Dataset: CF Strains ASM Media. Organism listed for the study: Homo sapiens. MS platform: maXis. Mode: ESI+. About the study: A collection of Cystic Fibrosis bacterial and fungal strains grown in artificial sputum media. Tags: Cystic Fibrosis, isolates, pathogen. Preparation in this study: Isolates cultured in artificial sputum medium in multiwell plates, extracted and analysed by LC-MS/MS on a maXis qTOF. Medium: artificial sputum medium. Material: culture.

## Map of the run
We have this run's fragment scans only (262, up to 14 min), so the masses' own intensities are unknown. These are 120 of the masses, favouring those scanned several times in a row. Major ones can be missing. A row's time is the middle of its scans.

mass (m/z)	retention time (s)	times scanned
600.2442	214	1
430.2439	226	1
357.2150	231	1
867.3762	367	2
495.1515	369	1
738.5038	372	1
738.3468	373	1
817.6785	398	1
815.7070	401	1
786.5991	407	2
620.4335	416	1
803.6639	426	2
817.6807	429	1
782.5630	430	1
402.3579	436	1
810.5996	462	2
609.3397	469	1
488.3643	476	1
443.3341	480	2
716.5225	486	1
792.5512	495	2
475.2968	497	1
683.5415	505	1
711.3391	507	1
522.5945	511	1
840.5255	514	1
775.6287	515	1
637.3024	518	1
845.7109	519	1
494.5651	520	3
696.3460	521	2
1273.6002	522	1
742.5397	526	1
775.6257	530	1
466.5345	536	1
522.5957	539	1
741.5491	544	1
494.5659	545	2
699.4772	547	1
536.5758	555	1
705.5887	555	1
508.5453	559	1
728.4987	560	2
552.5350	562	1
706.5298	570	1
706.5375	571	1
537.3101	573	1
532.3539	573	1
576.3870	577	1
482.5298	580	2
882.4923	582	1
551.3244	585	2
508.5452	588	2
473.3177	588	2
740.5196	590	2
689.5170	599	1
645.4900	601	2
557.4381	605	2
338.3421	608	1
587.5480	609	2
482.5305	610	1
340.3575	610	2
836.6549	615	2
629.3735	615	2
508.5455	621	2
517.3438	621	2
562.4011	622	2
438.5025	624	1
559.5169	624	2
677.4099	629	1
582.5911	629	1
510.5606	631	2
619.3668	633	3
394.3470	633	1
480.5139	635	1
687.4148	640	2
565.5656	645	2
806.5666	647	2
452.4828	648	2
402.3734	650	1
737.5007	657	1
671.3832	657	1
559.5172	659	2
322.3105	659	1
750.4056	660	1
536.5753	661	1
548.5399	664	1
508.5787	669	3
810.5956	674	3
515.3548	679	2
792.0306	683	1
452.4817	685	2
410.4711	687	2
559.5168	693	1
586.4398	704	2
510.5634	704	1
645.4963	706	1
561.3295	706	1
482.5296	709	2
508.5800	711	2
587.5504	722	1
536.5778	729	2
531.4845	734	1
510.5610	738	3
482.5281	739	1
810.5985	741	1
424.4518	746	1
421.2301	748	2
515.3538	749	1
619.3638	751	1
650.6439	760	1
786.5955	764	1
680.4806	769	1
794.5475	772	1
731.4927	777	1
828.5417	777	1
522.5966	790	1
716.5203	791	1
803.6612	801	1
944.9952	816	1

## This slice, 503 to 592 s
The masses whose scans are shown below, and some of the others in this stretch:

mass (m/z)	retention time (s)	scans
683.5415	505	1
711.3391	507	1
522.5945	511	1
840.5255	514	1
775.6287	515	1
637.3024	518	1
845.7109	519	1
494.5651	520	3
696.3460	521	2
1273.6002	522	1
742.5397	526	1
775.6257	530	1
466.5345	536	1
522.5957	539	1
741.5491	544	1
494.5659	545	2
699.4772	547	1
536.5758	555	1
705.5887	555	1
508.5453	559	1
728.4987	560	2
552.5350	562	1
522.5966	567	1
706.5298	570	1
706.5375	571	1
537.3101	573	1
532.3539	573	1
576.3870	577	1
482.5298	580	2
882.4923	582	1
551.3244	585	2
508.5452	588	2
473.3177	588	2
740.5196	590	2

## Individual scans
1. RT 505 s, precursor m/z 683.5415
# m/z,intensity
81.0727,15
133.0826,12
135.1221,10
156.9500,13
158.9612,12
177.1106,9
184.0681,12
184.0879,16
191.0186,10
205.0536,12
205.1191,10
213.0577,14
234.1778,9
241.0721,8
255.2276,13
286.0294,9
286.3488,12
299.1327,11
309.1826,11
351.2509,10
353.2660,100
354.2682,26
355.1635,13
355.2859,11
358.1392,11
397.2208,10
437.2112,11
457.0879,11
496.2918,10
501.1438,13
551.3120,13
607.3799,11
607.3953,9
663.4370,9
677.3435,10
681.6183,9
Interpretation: Composition C38H76NaO8+; not identified further. This scan alone may not settle the call. Some main peaks are unassigned, so the spectrum may be mixed.

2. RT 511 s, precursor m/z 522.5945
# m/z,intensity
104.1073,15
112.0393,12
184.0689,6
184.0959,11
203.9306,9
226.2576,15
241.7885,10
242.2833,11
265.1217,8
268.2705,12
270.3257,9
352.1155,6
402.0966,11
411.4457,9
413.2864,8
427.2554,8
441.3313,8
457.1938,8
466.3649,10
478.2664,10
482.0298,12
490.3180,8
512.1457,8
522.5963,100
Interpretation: Best ion formula, uncertain: C36H76N+. This scan alone may not settle the call.

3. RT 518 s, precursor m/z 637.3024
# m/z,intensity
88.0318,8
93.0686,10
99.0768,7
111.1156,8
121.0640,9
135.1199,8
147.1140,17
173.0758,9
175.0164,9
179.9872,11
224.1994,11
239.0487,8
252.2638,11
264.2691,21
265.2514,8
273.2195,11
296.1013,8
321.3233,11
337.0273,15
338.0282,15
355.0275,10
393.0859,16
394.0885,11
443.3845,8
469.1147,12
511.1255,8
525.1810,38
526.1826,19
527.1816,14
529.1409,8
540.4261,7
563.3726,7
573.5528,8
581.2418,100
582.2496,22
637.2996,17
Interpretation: Best ion formula, uncertain: C23H46N6NaO13+. This scan alone may not settle the call.
Peaks:
111.1156 C8H15+
121.0640 C8H9O+
264.2691 C18H34N+
321.3233 C19H42N2Na+
355.0275 C9H11N2O13+
469.1147 C11H22N6NaO13+
525.1810 C15H30N6NaO13+
581.2418 C19H38N6NaO13+
637.2996 C23H46N6NaO13+ (precursor)

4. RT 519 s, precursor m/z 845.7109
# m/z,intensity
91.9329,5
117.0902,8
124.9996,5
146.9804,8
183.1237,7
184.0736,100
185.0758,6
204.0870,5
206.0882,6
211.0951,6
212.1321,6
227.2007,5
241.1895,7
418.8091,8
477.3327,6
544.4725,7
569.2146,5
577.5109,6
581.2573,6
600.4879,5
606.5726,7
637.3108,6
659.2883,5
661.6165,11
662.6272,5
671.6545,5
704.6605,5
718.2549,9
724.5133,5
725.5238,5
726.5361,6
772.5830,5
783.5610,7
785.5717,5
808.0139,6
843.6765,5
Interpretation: Likely the lipid PC O-40:2 (C48H94NO7P, [M+NH4]+).
Peaks:
117.0902 C6H13O2+
124.9996 C2H6O4P+
184.0736 C5H15NO4P+
211.0951 C11H15O4+
227.2007 C14H27O2+
241.1895 C13H25N2O2+
477.3327 C25H50O6P+
661.6165 C43H81O4+
662.6272 C46H80NO+

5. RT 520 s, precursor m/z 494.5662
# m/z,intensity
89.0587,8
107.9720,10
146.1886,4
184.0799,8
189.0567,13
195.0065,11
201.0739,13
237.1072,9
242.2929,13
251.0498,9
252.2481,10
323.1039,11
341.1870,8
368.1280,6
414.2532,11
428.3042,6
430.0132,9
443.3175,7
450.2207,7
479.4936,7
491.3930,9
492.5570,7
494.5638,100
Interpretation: Best ion formula, uncertain: C34H72N+. This scan alone may not settle the call.

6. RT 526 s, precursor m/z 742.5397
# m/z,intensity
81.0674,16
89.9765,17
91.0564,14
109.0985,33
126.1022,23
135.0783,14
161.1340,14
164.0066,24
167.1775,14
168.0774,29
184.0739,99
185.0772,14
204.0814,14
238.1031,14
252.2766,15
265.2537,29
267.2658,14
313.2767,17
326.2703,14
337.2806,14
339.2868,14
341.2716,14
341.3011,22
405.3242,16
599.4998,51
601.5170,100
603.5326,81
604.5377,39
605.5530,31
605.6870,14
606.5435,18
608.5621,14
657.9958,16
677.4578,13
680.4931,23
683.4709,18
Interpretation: Best ion formula, uncertain: C41H77NO8P+. Likely class: Glycerophospholipids.
Peaks:
168.0774 C5H15NO3P+
184.0739 C5H15NO4P+
204.0814 C15H10N+
265.2537 C18H33O+
326.2703 C19H36NO3+
339.2868 C21H39O3+
601.5170 C39H69O4+
603.5326 C39H71O4+
605.5530 C39H73O4+
606.5435 C38H72NO4+
608.5621 C38H74NO4+

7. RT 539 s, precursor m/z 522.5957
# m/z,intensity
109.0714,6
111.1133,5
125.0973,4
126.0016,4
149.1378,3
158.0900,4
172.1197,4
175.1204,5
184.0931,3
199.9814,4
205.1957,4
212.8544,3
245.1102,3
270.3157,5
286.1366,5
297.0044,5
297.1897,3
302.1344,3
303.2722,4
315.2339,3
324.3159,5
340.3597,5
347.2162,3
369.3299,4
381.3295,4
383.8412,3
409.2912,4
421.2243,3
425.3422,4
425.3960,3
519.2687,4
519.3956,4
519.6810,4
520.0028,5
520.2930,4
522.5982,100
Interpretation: Best ion formula, uncertain: C36H76N+. This scan alone may not settle the call.

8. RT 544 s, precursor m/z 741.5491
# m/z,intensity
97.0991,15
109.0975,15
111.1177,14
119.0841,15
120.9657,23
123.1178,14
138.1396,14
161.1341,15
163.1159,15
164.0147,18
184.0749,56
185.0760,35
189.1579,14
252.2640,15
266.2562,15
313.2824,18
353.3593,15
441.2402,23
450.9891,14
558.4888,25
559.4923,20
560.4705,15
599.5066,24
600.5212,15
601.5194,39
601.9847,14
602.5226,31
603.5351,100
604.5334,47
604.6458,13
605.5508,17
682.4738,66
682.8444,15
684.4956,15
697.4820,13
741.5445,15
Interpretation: Mass differences fit C3H9N to 682.4738. Fragments with one fitting formula: 123.1178 C9H15+, 111.1177 C8H15+. Formula: undetermined. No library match.

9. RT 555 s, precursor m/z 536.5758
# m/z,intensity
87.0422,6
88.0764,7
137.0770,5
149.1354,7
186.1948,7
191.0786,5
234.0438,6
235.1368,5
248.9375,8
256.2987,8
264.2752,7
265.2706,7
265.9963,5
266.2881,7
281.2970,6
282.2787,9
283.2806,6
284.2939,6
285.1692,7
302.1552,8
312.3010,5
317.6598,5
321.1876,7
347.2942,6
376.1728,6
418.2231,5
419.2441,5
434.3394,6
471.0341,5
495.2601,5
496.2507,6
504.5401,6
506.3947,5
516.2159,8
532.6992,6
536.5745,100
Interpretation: Best ion formula, uncertain: C36H74NO+.

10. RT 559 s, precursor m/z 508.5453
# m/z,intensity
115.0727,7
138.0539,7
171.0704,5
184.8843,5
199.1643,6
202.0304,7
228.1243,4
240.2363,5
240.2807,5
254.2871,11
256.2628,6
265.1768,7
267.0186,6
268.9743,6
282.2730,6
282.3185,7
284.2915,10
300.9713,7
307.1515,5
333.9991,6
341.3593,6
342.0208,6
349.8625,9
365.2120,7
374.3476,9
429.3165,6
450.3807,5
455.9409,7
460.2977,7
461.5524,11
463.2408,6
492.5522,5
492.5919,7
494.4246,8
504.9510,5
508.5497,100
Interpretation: Best ion formula, uncertain: C34H70NO+.

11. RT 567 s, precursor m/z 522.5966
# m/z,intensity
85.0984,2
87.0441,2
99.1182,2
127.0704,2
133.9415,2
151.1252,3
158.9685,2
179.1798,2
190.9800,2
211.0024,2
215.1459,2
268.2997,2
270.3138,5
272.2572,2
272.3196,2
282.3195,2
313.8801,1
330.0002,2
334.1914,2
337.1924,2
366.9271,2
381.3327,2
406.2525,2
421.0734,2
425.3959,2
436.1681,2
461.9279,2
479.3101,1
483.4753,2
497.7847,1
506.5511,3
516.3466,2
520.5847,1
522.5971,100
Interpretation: Best ion formula, uncertain: C36H76N+.

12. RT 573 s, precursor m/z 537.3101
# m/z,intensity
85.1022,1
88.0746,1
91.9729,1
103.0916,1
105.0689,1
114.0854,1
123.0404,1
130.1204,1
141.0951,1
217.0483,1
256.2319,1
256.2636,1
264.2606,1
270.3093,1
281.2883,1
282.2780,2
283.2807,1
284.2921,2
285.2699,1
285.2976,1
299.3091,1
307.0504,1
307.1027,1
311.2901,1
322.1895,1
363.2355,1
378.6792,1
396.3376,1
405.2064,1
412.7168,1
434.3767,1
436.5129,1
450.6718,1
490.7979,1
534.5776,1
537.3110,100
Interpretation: Best ion formula, uncertain: C31H47NaO4P+. This ion alone may not settle the call.

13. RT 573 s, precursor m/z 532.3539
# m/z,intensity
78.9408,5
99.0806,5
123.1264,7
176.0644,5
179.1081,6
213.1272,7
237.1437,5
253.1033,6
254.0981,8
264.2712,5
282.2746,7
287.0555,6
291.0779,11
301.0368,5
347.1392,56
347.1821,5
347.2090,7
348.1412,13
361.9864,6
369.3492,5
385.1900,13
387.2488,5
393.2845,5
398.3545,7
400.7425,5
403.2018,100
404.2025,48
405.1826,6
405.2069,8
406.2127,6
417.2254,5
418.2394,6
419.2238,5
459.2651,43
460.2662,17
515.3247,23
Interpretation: Best ion formula, uncertain: C31H51NO4P+. This ion alone may not settle the call.
Peaks:
99.0806 C6H11O+
213.1272 C15H17O+
253.1033 C20H13+
291.0779 C15H16O4P+
347.1392 C19H24O4P+
369.3492 C27H45+
403.2018 C23H32O4P+
406.2127 C22H33NO4P+
459.2651 C27H40O4P+
515.3247 C31H48O4P+

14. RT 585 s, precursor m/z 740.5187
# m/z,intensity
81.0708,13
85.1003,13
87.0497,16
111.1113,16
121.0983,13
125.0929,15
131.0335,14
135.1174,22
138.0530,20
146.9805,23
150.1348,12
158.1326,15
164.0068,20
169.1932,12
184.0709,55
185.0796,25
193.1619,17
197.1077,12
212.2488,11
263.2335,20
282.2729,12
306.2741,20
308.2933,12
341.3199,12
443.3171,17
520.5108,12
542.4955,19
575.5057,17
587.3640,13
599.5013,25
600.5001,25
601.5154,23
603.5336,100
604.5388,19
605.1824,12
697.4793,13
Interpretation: Best ion formula, uncertain: C41H75NO8P+. This scan alone may not settle the call.
Peaks:
81.0708 C6H9+
85.1003 C6H13+
131.0335 C5H7O4+
135.1174 C10H15+
185.0796 C9H13O4+
308.2933 C20H38NO+
341.3199 C25H41+
520.5108 C34H66NO2+
542.4955 C36H64NO2+
575.5057 C37H67O4+
599.5013 C39H67O4+
600.5001 C38H66NO4+
603.5336 C39H71O4+
697.4793 C39H70O8P+

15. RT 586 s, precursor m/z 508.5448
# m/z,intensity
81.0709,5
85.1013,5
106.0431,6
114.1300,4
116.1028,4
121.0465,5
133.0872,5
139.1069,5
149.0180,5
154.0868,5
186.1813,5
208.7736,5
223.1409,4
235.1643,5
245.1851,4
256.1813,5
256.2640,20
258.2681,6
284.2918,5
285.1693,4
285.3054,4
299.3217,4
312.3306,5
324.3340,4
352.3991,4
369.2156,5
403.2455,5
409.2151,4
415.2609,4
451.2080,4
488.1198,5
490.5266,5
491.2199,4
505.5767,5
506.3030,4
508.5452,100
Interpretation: Best ion formula, uncertain: C34H70NO+. This scan alone may not settle the call.

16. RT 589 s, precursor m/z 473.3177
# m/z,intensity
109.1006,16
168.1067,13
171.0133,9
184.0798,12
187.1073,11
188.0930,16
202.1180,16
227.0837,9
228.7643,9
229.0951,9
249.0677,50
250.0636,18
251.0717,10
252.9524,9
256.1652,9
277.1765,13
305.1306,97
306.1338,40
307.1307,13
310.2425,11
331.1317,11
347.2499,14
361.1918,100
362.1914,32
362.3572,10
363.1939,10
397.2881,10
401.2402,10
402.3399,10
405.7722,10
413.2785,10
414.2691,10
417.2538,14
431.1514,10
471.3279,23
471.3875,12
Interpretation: Ion C29H46O3P+, likely [M+H]+ of C29H45O3P; structure open. Likely class: Benzene and substituted derivatives. This scan alone may not settle the call.
Peaks:
109.1006 C8H13+
249.0677 C13H14O3P+
305.1306 C17H22O3P+
361.1918 C21H30O3P+
397.2881 C23H42O3P+
417.2538 C25H38O3P+
Ranked candidates for C29H45O3P [M+H]+:
CC(C)(C)c1ccc(OP(C)(=O)Oc2ccc(C(C)(C)C)cc2C(C)(C)C)c(C(C)(C)C)c1 (22%)
bis(2,4-ditert-butylphenyl) methyl phosphite, COP(Oc1ccc(C(C)(C)C)cc1C(C)(C)C)Oc1ccc(C(C)(C)C)cc1C(C)(C)C (12%)
Cc1cc(C(C)(C)C)c(OP(O)Oc2ccc(C(C)(C)C)cc2C(C)(C)C)c(C(C)(C)C)c1 (10%)
other (56%)

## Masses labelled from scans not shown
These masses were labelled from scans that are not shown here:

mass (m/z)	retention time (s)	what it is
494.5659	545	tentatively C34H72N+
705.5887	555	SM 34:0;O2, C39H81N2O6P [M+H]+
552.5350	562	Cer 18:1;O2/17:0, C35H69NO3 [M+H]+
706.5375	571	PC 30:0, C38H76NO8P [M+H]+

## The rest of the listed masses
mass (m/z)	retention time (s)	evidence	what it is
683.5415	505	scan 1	probably C38H76NaO8+ (the spectrum may be mixed)
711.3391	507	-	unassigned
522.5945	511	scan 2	tentatively C36H76N+
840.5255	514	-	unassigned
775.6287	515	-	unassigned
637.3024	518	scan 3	tentatively C23H46N6NaO13+
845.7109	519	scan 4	likely PC O-40:2, C48H94NO7P [M+NH4]+
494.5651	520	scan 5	tentatively C34H72N+
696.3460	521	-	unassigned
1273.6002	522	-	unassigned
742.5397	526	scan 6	tentatively C41H77NO8P+
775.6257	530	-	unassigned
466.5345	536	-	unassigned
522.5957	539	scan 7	tentatively C36H76N+
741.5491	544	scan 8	unassigned
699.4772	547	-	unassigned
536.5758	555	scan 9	tentatively C36H74NO+
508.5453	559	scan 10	tentatively C34H70NO+
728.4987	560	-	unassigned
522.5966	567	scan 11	tentatively C36H76N+
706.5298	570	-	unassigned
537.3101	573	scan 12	tentatively C31H47NaO4P+
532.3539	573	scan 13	tentatively C31H51NO4P+
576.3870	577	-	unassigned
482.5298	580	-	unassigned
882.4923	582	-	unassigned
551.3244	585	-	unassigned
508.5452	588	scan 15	tentatively C34H70NO+
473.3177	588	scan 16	probably C29H45O3P [M+H]+
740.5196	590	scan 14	tentatively C41H75NO8P+